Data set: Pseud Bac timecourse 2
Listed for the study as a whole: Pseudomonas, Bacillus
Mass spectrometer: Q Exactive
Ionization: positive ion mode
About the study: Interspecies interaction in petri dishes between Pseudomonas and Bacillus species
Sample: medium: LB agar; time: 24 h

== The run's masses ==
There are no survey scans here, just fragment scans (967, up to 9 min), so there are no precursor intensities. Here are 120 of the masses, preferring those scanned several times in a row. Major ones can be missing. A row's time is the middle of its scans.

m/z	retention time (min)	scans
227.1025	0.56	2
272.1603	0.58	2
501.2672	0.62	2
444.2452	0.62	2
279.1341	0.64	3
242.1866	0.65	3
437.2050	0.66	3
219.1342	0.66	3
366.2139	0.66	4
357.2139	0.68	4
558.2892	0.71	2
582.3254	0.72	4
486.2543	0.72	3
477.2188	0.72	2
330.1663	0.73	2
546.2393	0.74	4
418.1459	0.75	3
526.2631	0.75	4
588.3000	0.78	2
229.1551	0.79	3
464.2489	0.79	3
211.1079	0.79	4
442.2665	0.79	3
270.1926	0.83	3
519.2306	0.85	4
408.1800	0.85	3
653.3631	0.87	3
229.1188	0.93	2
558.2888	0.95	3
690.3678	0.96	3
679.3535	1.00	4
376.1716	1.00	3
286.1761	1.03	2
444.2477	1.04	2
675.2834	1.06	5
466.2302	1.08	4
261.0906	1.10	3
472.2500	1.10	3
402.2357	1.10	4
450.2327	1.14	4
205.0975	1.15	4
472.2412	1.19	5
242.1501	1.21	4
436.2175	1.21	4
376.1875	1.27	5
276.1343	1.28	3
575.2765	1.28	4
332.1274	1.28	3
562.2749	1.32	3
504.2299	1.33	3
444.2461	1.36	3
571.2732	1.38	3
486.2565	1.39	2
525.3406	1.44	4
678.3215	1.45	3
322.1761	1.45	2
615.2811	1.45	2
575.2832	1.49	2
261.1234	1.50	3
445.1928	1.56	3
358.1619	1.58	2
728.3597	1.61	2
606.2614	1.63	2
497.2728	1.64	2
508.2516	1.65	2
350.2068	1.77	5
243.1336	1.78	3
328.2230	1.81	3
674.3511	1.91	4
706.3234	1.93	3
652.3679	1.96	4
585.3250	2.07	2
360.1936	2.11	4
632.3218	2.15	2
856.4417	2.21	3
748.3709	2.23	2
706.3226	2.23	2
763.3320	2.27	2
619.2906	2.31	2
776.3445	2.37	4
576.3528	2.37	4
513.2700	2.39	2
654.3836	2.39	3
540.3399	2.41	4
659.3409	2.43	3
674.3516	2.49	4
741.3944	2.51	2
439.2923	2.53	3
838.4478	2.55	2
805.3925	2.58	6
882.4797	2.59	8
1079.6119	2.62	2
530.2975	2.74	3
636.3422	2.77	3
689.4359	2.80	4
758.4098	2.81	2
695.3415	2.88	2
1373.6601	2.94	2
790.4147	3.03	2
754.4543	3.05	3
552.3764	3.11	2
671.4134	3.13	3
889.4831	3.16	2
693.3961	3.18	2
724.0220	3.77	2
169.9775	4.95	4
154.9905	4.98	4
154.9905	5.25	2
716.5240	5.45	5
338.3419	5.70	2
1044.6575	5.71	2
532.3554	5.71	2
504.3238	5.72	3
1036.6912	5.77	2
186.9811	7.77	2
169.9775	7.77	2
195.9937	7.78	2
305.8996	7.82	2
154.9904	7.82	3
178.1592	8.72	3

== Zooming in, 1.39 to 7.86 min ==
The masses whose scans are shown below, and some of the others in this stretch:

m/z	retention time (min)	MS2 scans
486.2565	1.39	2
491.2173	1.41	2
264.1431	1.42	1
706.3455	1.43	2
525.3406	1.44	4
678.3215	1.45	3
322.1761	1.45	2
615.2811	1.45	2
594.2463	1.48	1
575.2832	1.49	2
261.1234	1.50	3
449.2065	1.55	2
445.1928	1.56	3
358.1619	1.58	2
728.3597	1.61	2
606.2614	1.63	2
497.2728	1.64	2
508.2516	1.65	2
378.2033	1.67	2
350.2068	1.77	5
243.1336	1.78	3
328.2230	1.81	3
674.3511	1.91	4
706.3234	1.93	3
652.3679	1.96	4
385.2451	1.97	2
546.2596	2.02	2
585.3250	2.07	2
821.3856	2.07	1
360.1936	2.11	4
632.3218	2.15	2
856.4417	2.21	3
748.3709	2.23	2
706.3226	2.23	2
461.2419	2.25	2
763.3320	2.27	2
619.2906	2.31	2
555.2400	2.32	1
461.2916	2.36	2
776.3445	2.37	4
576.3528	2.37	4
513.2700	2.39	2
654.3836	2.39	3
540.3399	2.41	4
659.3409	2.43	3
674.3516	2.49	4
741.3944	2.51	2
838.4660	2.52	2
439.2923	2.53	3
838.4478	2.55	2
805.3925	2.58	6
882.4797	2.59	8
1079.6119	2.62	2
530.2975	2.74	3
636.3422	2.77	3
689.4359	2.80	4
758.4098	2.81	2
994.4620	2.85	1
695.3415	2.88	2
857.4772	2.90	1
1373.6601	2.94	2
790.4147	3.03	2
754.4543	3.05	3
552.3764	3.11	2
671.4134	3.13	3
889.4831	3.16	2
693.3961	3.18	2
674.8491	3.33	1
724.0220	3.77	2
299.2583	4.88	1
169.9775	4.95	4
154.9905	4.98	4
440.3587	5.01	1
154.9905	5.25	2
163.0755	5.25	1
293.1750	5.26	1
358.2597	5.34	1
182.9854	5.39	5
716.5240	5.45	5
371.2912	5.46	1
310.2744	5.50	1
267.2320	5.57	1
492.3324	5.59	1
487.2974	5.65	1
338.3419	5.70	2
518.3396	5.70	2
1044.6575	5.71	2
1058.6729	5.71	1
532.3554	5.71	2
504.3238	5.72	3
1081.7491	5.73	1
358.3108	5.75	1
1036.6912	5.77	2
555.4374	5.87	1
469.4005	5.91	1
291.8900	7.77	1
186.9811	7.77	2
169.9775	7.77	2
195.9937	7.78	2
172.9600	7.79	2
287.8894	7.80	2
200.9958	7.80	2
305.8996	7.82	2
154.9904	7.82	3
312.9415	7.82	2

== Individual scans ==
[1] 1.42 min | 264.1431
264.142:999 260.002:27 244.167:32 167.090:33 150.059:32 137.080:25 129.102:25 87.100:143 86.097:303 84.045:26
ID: Fragments with one fitting formula: 129.102 C6H13N2O+, 86.097 C5H12N+, 84.045 C4H6NO+. Commonly read as 86.097 (leucine or isoleucine immonium), though other structures fit.

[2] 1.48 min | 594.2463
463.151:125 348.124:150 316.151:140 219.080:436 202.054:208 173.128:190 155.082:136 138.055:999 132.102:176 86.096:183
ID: Ion C23H40N5O11S+, likely [M+H]+ of C23H39N5O11S; structure open. A better scan would help confirm this.
Structure candidates for C23H39N5O11S [M+H]+, most likely first:
  CSCCC(NC(=O)C(CC(=O)O)NC(=O)C(NC(=O)C(N)C(C)O)C(C)C)C(=O)NC(CCC(=O)O)C(=O)O (in silico), p=12%
  other, p=88%
Annotated peaks:
  86.096 C5H12N+
  132.102 C6H14NO2+
  138.055 C7H8NO2+
  155.082 C7H11N2O2+
  173.128 C8H17N2O2+
  202.054 C8H12NO3S+
  316.151 C13H22N3O6+
  348.124 C15H24O7S+•

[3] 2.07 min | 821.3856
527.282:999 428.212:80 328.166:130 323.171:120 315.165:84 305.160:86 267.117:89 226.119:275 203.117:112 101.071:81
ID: Fragments with one fitting formula: 101.071 C4H9N2O+.

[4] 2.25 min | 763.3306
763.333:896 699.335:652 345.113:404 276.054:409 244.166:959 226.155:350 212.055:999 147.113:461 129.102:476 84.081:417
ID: Tentative composition C35H51N6O11S+.
Annotated peaks:
  84.081 C5H10N+
  129.102 C6H13N2O+
  147.113 C6H15N2O2+
  212.055 C9H10NO5+
  226.155 C11H20N3O2+
  244.166 C11H22N3O3+
  276.054 C10H14NO6S+
  699.335 C34H47N6O10+ (loss of CH4OS)
  763.333 C35H51N6O11S+ precursor

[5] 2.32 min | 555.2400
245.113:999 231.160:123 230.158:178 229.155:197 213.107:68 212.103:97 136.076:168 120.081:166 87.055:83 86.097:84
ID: Fragments with one fitting formula: 136.076 C8H10NO+, 120.081 C8H10N+, 87.055 C3H7N2O+, 86.097 C5H12N+. Commonly read as 136.076 (tyrosine immonium), 120.081 (phenylalanine immonium), though other structures fit.

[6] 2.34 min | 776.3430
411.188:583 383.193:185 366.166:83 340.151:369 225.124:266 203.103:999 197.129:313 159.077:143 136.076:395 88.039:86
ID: Fragments with one fitting formula: 159.077 C6H11N2O3+, 136.076 C8H10NO+, 88.039 C3H6NO2+. Commonly read as 136.076 (tyrosine immonium), though other structures fit.

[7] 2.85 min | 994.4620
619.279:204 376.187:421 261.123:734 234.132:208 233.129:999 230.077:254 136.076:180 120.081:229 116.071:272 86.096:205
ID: Fragments with one fitting formula: 136.076 C8H10NO+, 120.081 C8H10N+, 116.071 C5H10NO2+, 86.096 C5H12N+. Commonly read as 136.076 (tyrosine immonium), 120.081 (phenylalanine immonium), though other structures fit.

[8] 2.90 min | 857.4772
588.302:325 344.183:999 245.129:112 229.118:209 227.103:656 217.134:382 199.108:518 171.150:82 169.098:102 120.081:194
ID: Tentative composition C42H65N8O11+.
Structure candidates for C42H64N8O11 [M+H]+, most likely first:
  CC(NC(=O)C(NC(=O)C(N)C(C)C)C(C)C)C(=O)N1CCCC1C(=O)NC(Cc1ccccc1)C(=O)N1CCCC1C(=O)NC(CCC(=O)O)C(=O)NC(C(=O)O)C(C)C (in silico), p=11%
  other, p=89%
Annotated peaks:
  120.081 C8H10N+
  169.098 C8H13N2O2+
  171.150 C9H19N2O+
  199.108 C9H15N2O3+
  217.134 C13H17N2O+
  227.103 C10H15N2O4+
  229.118 C10H17N2O4+
  245.129 C14H17N2O2+
  588.302 C29H42N5O8+

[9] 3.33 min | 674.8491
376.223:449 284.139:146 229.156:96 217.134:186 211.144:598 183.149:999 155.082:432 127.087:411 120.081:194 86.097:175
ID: Fragments with one fitting formula: 155.082 C7H11N2O2+, 127.087 C6H11N2O+, 120.081 C8H10N+, 86.097 C5H12N+. Commonly read as 120.081 (phenylalanine immonium), 86.097 (leucine or isoleucine immonium), though other structures fit.

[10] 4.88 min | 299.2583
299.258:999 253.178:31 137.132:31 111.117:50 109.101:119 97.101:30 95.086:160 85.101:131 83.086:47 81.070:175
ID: Composition C18H35O3+; not identified further.
Annotated peaks:
  81.070 C6H9+
  83.086 C6H11+
  85.101 C6H13+
  95.086 C7H11+
  97.101 C7H13+
  109.101 C8H13+
  111.117 C8H15+
  137.132 C10H17+
  299.258 C18H35O3+ precursor

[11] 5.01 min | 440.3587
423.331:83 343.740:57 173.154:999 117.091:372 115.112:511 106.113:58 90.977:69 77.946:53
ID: Ion C22H50NO7+, likely [M+NH4]+ of C22H46O7; structure open.
Structure candidates for C22H46O7 [M+NH4]+, most likely first:
  CCCCOCC(C)OCC(C)OCC(C)OCC(C)OCC(C)OCC(C)O, p=42%
  CCCCOC(C)COC(C)COC(C)COC(C)COC(C)COC(C)CO, p=18%
  CC(C)COC(C)COC(C)COC(C)COC(C)COC(C)COC(C)CO, p=9%
  other, p=31%
Annotated peaks:
  115.112 C7H15O+
  117.091 C6H13O2+
  173.154 C10H21O2+
  423.331 C22H47O7+ (loss of NH3)

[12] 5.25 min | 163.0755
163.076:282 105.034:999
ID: Ion C10H11O2+, likely [M+H]+ of C10H10O2; structure open.
Structure candidates for C10H10O2 [M+H]+, most likely first:
  Allyl benzoate, C=CCOC(=O)c1ccccc1, p=35%
  Benzoylacetone, CC(=O)CC(=O)c1ccccc1, p=22%
  1-(7-methoxycyclohepta-1,3,4,6-tetraen-1-yl)ethanone, COC1=CC=C=CC=C1C(C)=O, p=14%
  other, p=29%
Annotated peaks:
  105.034 C7H5O+ (loss of C3H6O)
  163.076 C10H11O2+ precursor

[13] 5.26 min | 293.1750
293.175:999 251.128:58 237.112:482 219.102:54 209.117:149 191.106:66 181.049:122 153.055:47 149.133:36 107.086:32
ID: Composition C17H25O4+; not identified further.
Annotated peaks:
  107.086 C8H11+
  149.133 C11H17+
  153.055 C8H9O3+
  181.049 C9H9O4+
  191.106 C12H15O2+
  209.117 C12H17O3+ (loss of C5H8O)
  219.102 C13H15O3+ (loss of C4H10O)
  237.112 C13H17O4+ (loss of C4H8)
  251.128 C14H19O4+ (loss of C3H6)
  293.175 C17H25O4+ precursor

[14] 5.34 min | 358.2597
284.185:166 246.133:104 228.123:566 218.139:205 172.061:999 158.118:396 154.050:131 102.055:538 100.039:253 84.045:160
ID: Ion C19H36NO5+, likely [M+H]+ of C19H35NO5; structure open.
Annotated peaks:
  84.045 C4H6NO+
  100.039 C4H6NO2+
  102.055 C4H8NO2+
  154.050 C7H8NO3+
  158.118 C8H16NO2+
  172.061 C7H10NO4+
  218.139 C10H20NO4+
  228.123 C11H18NO4+
  246.133 C11H20NO5+
  284.185 C15H26NO4+ (loss of C4H10O)

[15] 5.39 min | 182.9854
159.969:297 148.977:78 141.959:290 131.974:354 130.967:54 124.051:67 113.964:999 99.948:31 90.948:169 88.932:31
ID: Reads as inorganic or metal-containing ion.

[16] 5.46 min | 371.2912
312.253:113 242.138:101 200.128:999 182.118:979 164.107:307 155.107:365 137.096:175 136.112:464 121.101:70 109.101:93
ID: Composition C20H39N2O4+; not identified further.
Annotated peaks:
  109.101 C8H13+
  121.101 C9H13+
  136.112 C9H14N+
  137.096 C9H13O+
  155.107 C9H15O2+
  164.107 C10H14NO+
  182.118 C10H16NO2+
  200.128 C10H18NO3+
  242.138 C12H20NO4+
  312.253 C18H34NO3+ (loss of C2H5NO)

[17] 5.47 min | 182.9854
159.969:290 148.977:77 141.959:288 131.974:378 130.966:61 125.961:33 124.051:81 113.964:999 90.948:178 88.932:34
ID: Reads as inorganic or metal-containing ion.

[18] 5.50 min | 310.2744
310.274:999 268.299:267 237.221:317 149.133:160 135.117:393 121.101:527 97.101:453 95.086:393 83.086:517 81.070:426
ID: Composition C19H36NO2+; not identified further.
Annotated peaks:
  81.070 C6H9+
  83.086 C6H11+
  95.086 C7H11+
  97.101 C7H13+
  121.101 C9H13+
  135.117 C10H15+
  149.133 C11H17+
  237.221 C16H29O+ (loss of C3H7NO)
  310.274 C19H36NO2+ precursor

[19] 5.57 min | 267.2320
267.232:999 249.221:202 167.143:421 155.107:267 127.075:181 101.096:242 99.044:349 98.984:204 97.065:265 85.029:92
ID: Composition C17H31O2+; not identified further.
Annotated peaks:
  85.029 C4H5O2+
  97.065 C6H9O+
  99.044 C5H7O2+
  101.096 C6H13O+
  127.075 C7H11O2+
  155.107 C9H15O2+
  167.143 C11H19O+
  249.221 C17H29O+ (loss of H2O)
  267.232 C17H31O2+ precursor

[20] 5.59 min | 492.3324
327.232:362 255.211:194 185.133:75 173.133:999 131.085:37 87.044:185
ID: Composition C28H46NO6+; not identified further.
Annotated peaks:
  87.044 C4H7O2+
  173.133 C13H17+
  185.133 C14H17+
  255.211 C19H27+
  327.232 C22H31O2+

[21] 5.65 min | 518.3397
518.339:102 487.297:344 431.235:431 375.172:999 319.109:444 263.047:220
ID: Neutral losses: CH5N to 487.297. Tentative formulas, best first: C30H49NO4P+, score 0.39.

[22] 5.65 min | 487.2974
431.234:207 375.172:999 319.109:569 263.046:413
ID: [M+H]+ of C29H43O4P; best candidate, uncertain: CC(C)(C)c1cc2c(c(C(C)(C)C)c1)OP(=O)(O)Oc1c(cc(C(C)(C)C)cc1C(C)(C)C)C2. Likely class: Organic phosphoric acids and derivatives.
Structure candidates for C29H43O4P [M+H]+, most likely first:
  CC(C)(C)c1cc2c(c(C(C)(C)C)c1)OP(=O)(O)Oc1c(cc(C(C)(C)C)cc1C(C)(C)C)C2, p=54%
  CC(C)(C)c1ccc2c(C(C)(C)C)c1Cc1c(C(C)(C)C)ccc(c1C(C)(C)C)OP(=O)(O)O2, p=4%
  COP1(=O)Oc2c(cc(C(C)(C)C)cc2C(C)(C)C)-c2cc(C(C)(C)C)cc(C(C)(C)C)c2O1, p=4%
  CC(C)(C)c1cc2c(c(C(C)(C)C)c1)Cc1c(cc(C(C)(C)C)cc1C(C)(C)C)OP(=O)(O)O2, p=4%
  other, p=34%
Annotated peaks:
  263.046 C13H12O4P+
  319.109 C17H20O4P+
  375.172 C21H28O4P+
  431.234 C25H36O4P+ (loss of C4H8)

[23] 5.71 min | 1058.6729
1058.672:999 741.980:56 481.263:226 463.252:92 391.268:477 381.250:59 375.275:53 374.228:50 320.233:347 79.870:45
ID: Tentatively CCC(C)CCCCCCCC1CC(=O)NC(CCC(=O)OC)C(=O)NC(CC(C)C)C(=O)NC(CC(C)C)C(=O)NC(C(C)C)C(=O)NC(CC(=O)O)C(=O)NC(CC(C)C)C(=O)NC(CC(C)C)C(=O)O1 or a related isomer (C53H93N7O13, [M+Na]+). Likely class: Peptidomimetics.
Annotated peaks:
  320.233 C18H30N3O2+
  1058.672 C53H93N7NaO13+ precursor

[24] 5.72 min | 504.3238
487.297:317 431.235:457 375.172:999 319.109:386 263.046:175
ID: Appears at about the same time as scan 22, and the two masses fit one molecule, C29H43O4P, as [M+H]+ there and [M+NH4]+ here. [M+NH4]+ of C29H43O4P; best candidate, uncertain: CC(C)(C)c1cc2c(c(C(C)(C)C)c1)OP(=O)(O)Oc1c(cc(C(C)(C)C)cc1C(C)(C)C)C2.
Structure candidates for C29H43O4P [M+NH4]+, most likely first:
  CC(C)(C)c1cc2c(c(C(C)(C)C)c1)OP(=O)(O)Oc1c(cc(C(C)(C)C)cc1C(C)(C)C)C2, p=63%
  other, p=37%
Annotated peaks:
  263.046 C13H12O4P+
  319.109 C17H20O4P+
  375.172 C21H28O4P+
  431.235 C25H36O4P+ (loss of C4H11N)
  487.297 C29H44O4P+ (loss of NH3)

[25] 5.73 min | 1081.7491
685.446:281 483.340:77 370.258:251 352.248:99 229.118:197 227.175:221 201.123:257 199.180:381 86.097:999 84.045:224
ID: Ion C55H101N8O13+, likely [M+NH4]+ of C55H97N7O13; structure open.
Annotated peaks:
  84.045 C4H6NO+
  86.097 C5H12N+
  199.180 C11H23N2O+
  201.123 C9H17N2O3+
  227.175 C12H23N2O2+
  229.118 C10H17N2O4+
  352.248 C20H34NO4+
  370.258 C20H36NO5+

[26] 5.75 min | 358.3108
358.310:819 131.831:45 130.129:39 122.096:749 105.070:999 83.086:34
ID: Ion C24H40NO+, likely [M+H]+ of C24H39NO; structure open.
Annotated peaks:
  105.070 C8H9+
  122.096 C8H12N+
  358.310 C24H40NO+ precursor

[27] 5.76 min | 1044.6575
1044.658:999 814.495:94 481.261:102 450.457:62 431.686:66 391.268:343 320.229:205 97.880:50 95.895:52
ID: Tentatively CCCC1NC(=O)C(CC(=O)O)NC(=O)C(C(C)C)NC(=O)C(CC(C)C)NC(=O)C(CC(C)C)NC(=O)C(CCC(=O)O)NC(=O)CC(CCCCCCCCCC(C)C)OC(=O)C(CC(C)C)NC1=O or a related isomer (C52H91N7O13, [M+Na]+).
Annotated peaks:
  320.229 C13H30N5O4+
  1044.658 C52H91N7NaO13+ precursor

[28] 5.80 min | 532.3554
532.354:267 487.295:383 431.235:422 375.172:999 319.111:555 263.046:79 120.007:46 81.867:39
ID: Tentative formulas, best first: C31H51NO4P+, score 0.33.

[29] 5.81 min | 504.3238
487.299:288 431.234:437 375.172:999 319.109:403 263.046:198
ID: Appears at about the same time as scan 22, and together they fit one molecule, C29H43O4P, as [M+H]+ there and [M+NH4]+ here. [M+NH4]+ of C29H43O4P; best candidate, uncertain: CC(C)(C)c1cc2c(c(C(C)(C)C)c1)OP(=O)(O)Oc1c(cc(C(C)(C)C)cc1C(C)(C)C)C2.
Structure candidates for C29H43O4P [M+NH4]+, most likely first:
  CC(C)(C)c1cc2c(c(C(C)(C)C)c1)OP(=O)(O)Oc1c(cc(C(C)(C)C)cc1C(C)(C)C)C2, p=63%
  other, p=37%
Annotated peaks:
  263.046 C13H12O4P+
  319.109 C17H20O4P+
  375.172 C21H28O4P+
  431.234 C25H36O4P+ (loss of C4H11N)
  487.299 C29H44O4P+ (loss of NH3)

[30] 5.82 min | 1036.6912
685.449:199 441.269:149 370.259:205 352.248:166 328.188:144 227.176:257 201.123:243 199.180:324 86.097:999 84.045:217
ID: Appears at about the same time as scan 23, and the two masses fit one molecule, C53H93N7O13, as [M+Na]+ there and [M+H]+ here. That would make the ion C53H94N7O13+.
Annotated peaks:
  84.045 C4H6NO+
  86.097 C5H12N+
  199.180 C11H23N2O+
  201.123 C9H17N2O3+
  227.176 C12H23N2O2+
  352.248 C20H34NO4+
  370.259 C20H36NO5+
  441.269 C20H41O10+

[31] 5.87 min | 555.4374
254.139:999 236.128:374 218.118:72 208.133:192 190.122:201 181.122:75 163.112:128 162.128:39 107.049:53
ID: Tentative composition C31H59N2O6+.
Annotated peaks:
  107.049 C7H7O+
  163.112 C11H15O+
  181.122 C11H17O2+
  190.122 C12H16NO+
  208.133 C12H18NO2+
  218.118 C13H16NO2+
  236.128 C13H18NO3+
  254.139 C13H20NO4+

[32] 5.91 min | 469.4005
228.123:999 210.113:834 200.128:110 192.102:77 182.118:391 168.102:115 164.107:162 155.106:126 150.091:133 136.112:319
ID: Formula only (level 4): C27H52N2O4, [M+H]+.
Annotated peaks:
  136.112 C9H14N+
  150.091 C9H12NO+
  155.106 C9H15O2+
  164.107 C10H14NO+
  168.102 C9H14NO2+
  182.118 C10H16NO2+
  192.102 C11H14NO2+
  200.128 C10H18NO3+
  210.113 C11H16NO3+
  228.123 C11H18NO4+

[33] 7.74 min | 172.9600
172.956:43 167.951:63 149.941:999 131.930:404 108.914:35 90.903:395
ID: Reads as inorganic or metal-containing ion.

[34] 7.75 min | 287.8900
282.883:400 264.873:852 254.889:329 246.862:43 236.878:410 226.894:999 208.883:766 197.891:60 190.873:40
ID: Reads as inorganic or metal-containing ion.

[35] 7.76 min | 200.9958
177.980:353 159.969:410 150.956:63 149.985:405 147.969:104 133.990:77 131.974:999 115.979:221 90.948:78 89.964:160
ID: Reads as inorganic or metal-containing ion.

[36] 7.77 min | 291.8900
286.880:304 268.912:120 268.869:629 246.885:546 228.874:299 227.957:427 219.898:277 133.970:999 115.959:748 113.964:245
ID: Reads as inorganic or metal-containing ion.

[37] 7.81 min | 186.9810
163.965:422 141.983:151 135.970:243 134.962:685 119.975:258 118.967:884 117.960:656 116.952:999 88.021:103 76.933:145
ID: Reads as inorganic or metal-containing ion.

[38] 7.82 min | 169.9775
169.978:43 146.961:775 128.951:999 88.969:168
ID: Reads as inorganic or metal-containing ion.

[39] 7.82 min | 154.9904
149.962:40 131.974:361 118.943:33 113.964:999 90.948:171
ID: Reads as inorganic or metal-containing ion.

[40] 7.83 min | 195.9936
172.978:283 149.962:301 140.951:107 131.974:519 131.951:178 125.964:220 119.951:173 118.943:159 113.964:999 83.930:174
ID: Reads as inorganic or metal-containing ion.

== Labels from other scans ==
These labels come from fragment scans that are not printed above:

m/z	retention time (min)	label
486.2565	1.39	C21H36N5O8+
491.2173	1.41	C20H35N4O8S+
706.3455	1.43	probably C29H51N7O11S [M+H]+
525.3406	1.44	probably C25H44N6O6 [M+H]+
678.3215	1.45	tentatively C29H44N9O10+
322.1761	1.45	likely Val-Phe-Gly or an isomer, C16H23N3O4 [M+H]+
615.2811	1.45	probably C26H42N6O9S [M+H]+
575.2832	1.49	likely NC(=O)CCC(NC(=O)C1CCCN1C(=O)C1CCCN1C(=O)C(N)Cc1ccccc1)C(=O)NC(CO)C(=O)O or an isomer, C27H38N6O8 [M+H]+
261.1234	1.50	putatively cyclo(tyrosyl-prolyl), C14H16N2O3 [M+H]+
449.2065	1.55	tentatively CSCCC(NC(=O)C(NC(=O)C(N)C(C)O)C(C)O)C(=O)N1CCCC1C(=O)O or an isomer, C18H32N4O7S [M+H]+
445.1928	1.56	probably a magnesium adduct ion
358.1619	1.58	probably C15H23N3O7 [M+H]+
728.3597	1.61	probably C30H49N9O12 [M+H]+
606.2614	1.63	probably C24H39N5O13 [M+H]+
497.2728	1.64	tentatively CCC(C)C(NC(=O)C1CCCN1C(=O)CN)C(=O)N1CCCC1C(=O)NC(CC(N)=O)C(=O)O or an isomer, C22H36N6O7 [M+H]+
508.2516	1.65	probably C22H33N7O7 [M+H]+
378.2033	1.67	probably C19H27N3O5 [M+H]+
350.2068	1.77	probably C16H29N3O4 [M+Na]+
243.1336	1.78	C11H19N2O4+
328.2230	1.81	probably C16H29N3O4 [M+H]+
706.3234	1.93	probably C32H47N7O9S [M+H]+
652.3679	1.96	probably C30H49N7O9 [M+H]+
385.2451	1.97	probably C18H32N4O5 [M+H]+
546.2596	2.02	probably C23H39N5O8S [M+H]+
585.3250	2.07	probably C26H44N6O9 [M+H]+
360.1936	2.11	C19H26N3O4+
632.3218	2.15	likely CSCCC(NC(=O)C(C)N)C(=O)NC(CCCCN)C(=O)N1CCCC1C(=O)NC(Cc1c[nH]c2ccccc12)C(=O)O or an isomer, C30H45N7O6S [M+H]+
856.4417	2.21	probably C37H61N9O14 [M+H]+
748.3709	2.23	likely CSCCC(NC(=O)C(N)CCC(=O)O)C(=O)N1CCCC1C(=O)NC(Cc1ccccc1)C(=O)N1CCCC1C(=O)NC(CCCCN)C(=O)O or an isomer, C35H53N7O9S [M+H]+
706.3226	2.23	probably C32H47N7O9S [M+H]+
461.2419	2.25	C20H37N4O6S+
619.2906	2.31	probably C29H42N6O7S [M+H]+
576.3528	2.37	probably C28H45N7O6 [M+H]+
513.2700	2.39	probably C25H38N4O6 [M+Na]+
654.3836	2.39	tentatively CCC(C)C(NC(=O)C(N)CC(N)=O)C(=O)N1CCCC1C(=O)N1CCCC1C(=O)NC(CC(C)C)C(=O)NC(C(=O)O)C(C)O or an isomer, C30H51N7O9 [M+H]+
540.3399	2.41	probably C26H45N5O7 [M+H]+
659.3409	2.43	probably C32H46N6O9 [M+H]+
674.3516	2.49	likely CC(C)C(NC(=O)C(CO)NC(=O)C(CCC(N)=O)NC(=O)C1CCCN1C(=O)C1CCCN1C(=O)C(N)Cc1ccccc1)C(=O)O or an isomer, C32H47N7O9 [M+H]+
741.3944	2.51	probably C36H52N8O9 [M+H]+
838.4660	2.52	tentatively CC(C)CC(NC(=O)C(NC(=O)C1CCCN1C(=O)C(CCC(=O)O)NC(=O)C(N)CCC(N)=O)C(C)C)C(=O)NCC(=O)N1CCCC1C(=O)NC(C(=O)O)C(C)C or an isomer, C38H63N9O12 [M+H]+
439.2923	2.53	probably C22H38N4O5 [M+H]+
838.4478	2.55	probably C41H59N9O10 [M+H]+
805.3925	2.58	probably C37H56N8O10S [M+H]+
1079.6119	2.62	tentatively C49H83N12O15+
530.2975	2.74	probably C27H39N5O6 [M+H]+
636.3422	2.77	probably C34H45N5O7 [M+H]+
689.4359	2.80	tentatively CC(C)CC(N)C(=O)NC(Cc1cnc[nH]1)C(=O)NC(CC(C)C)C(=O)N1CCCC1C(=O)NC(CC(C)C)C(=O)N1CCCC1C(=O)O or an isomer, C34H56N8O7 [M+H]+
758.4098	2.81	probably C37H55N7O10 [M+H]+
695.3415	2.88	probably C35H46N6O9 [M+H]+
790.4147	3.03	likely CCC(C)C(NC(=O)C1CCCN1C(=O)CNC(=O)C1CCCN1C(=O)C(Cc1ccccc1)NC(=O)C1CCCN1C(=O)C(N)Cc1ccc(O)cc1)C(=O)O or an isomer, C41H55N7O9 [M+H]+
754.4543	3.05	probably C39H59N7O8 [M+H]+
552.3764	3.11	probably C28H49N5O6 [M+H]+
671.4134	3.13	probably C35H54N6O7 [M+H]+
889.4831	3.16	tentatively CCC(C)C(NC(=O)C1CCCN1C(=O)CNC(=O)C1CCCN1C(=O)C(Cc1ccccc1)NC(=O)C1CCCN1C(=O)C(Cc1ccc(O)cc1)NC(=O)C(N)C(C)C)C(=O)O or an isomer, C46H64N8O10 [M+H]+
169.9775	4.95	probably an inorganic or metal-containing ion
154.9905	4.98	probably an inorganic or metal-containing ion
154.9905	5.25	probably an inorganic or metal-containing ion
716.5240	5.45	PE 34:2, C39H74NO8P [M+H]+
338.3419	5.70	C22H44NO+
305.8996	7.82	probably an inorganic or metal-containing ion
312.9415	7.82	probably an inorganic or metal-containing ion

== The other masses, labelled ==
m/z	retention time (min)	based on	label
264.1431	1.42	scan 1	unlabelled
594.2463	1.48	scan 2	probably C23H39N5O11S [M+H]+
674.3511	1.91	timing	probably [M+Na]+ of the molecule that gives 652.3679 (C30H49N7O9)
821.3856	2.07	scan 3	unlabelled
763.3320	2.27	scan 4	tentatively C35H51N6O11S+
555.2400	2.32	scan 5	unlabelled
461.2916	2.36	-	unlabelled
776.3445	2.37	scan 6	unlabelled
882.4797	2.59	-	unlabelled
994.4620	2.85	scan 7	unlabelled
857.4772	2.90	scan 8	tentatively C42H65N8O11+
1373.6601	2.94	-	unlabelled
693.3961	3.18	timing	probably [M+Na]+ of the molecule that gives 671.4134 (C35H54N6O7)
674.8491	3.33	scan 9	unlabelled
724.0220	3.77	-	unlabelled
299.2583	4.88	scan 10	C18H35O3+
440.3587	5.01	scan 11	probably C22H46O7 [M+NH4]+
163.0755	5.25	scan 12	probably C10H10O2 [M+H]+
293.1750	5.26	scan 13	C17H25O4+
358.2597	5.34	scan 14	probably C19H35NO5 [M+H]+
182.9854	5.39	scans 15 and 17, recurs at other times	probably an inorganic or metal-containing ion (perhaps background, or a peak's tail)
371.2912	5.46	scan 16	C20H39N2O4+
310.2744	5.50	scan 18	C19H36NO2+
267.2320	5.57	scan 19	C17H31O2+
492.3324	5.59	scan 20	C28H46NO6+
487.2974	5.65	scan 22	tentatively CC(C)(C)c1cc2c(c(C(C)(C)C)c1)OP(=O)(O)Oc1c(cc(C(C)(C)C)cc1C(C)(C)C)C2, C29H43O4P [M+H]+, usually a lab contaminant
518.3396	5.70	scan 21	unlabelled
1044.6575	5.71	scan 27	tentatively CCCC1NC(=O)C(CC(=O)O)NC(=O)C(C(C)C)NC(=O)C(CC(C)C)NC(=O)C(CC(C)C)NC(=O)C(CCC(=O)O)NC(=O)CC(CCCCCCCCCC(C)C)OC(=O)C(CC(C)C)NC1=O or an isomer, C52H91N7O13 [M+Na]+
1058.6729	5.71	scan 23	tentatively CCC(C)CCCCCCCC1CC(=O)NC(CCC(=O)OC)C(=O)NC(CC(C)C)C(=O)NC(CC(C)C)C(=O)NC(C(C)C)C(=O)NC(CC(=O)O)C(=O)NC(CC(C)C)C(=O)NC(CC(C)C)C(=O)O1 or an isomer, C53H93N7O13 [M+Na]+
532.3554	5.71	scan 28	unlabelled
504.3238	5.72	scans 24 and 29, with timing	probably [M+NH4]+ of the molecule that gives 487.2974 (C29H43O4P), usually a lab contaminant
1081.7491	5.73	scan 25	probably C55H97N7O13 [M+NH4]+
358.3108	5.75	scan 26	probably C24H39NO [M+H]+
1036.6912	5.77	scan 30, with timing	probably [M+H]+ of the molecule that gives 1058.6729 (C53H93N7O13)
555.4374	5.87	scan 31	tentatively C31H59N2O6+
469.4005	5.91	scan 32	probably C27H52N2O4 [M+H]+
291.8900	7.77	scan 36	probably an inorganic or metal-containing ion
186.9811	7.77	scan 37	probably an inorganic or metal-containing ion
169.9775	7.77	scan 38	probably an inorganic or metal-containing ion
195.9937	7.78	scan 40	probably an inorganic or metal-containing ion
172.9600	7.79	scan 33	probably an inorganic or metal-containing ion
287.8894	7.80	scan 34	probably an inorganic or metal-containing ion
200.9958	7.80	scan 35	probably an inorganic or metal-containing ion
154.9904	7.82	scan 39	probably an inorganic or metal-containing ion

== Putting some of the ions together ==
- At 1.96 min, 2 masses probably come from one molecule, C30H49N7O9: 652.3679 [M+H]+ and 674.3511 [M+Na]+.
- At 3.13 min, 2 masses probably come from one molecule, C35H54N6O7: 671.4134 [M+H]+ and 693.3961 [M+Na]+.
- At 5.65 min, 2 masses probably come from one molecule, tentatively CC(C)(C)c1cc2c(c(C(C)(C)C)c1)OP(=O)(O)Oc1c(cc(C(C)(C)C)cc1C(C)(C)C)C2 (C29H43O4P), usually a lab contaminant: 487.2974 [M+H]+ and 504.3238 [M+NH4]+.
- At 5.71 min, 2 masses probably come from one molecule, tentatively CCC(C)CCCCCCCC1CC(=O)NC(CCC(=O)OC)C(=O)NC(CC(C)C)C(=O)NC(CC(C)C)C(=O)NC(C(C)C)C(=O)NC(CC(=O)O)C(=O)NC(CC(C)C)C(=O)NC(CC(C)C)C(=O)O1 or an isomer (C53H93N7O13): 1058.6729 [M+Na]+ and 1036.6912 [M+H]+.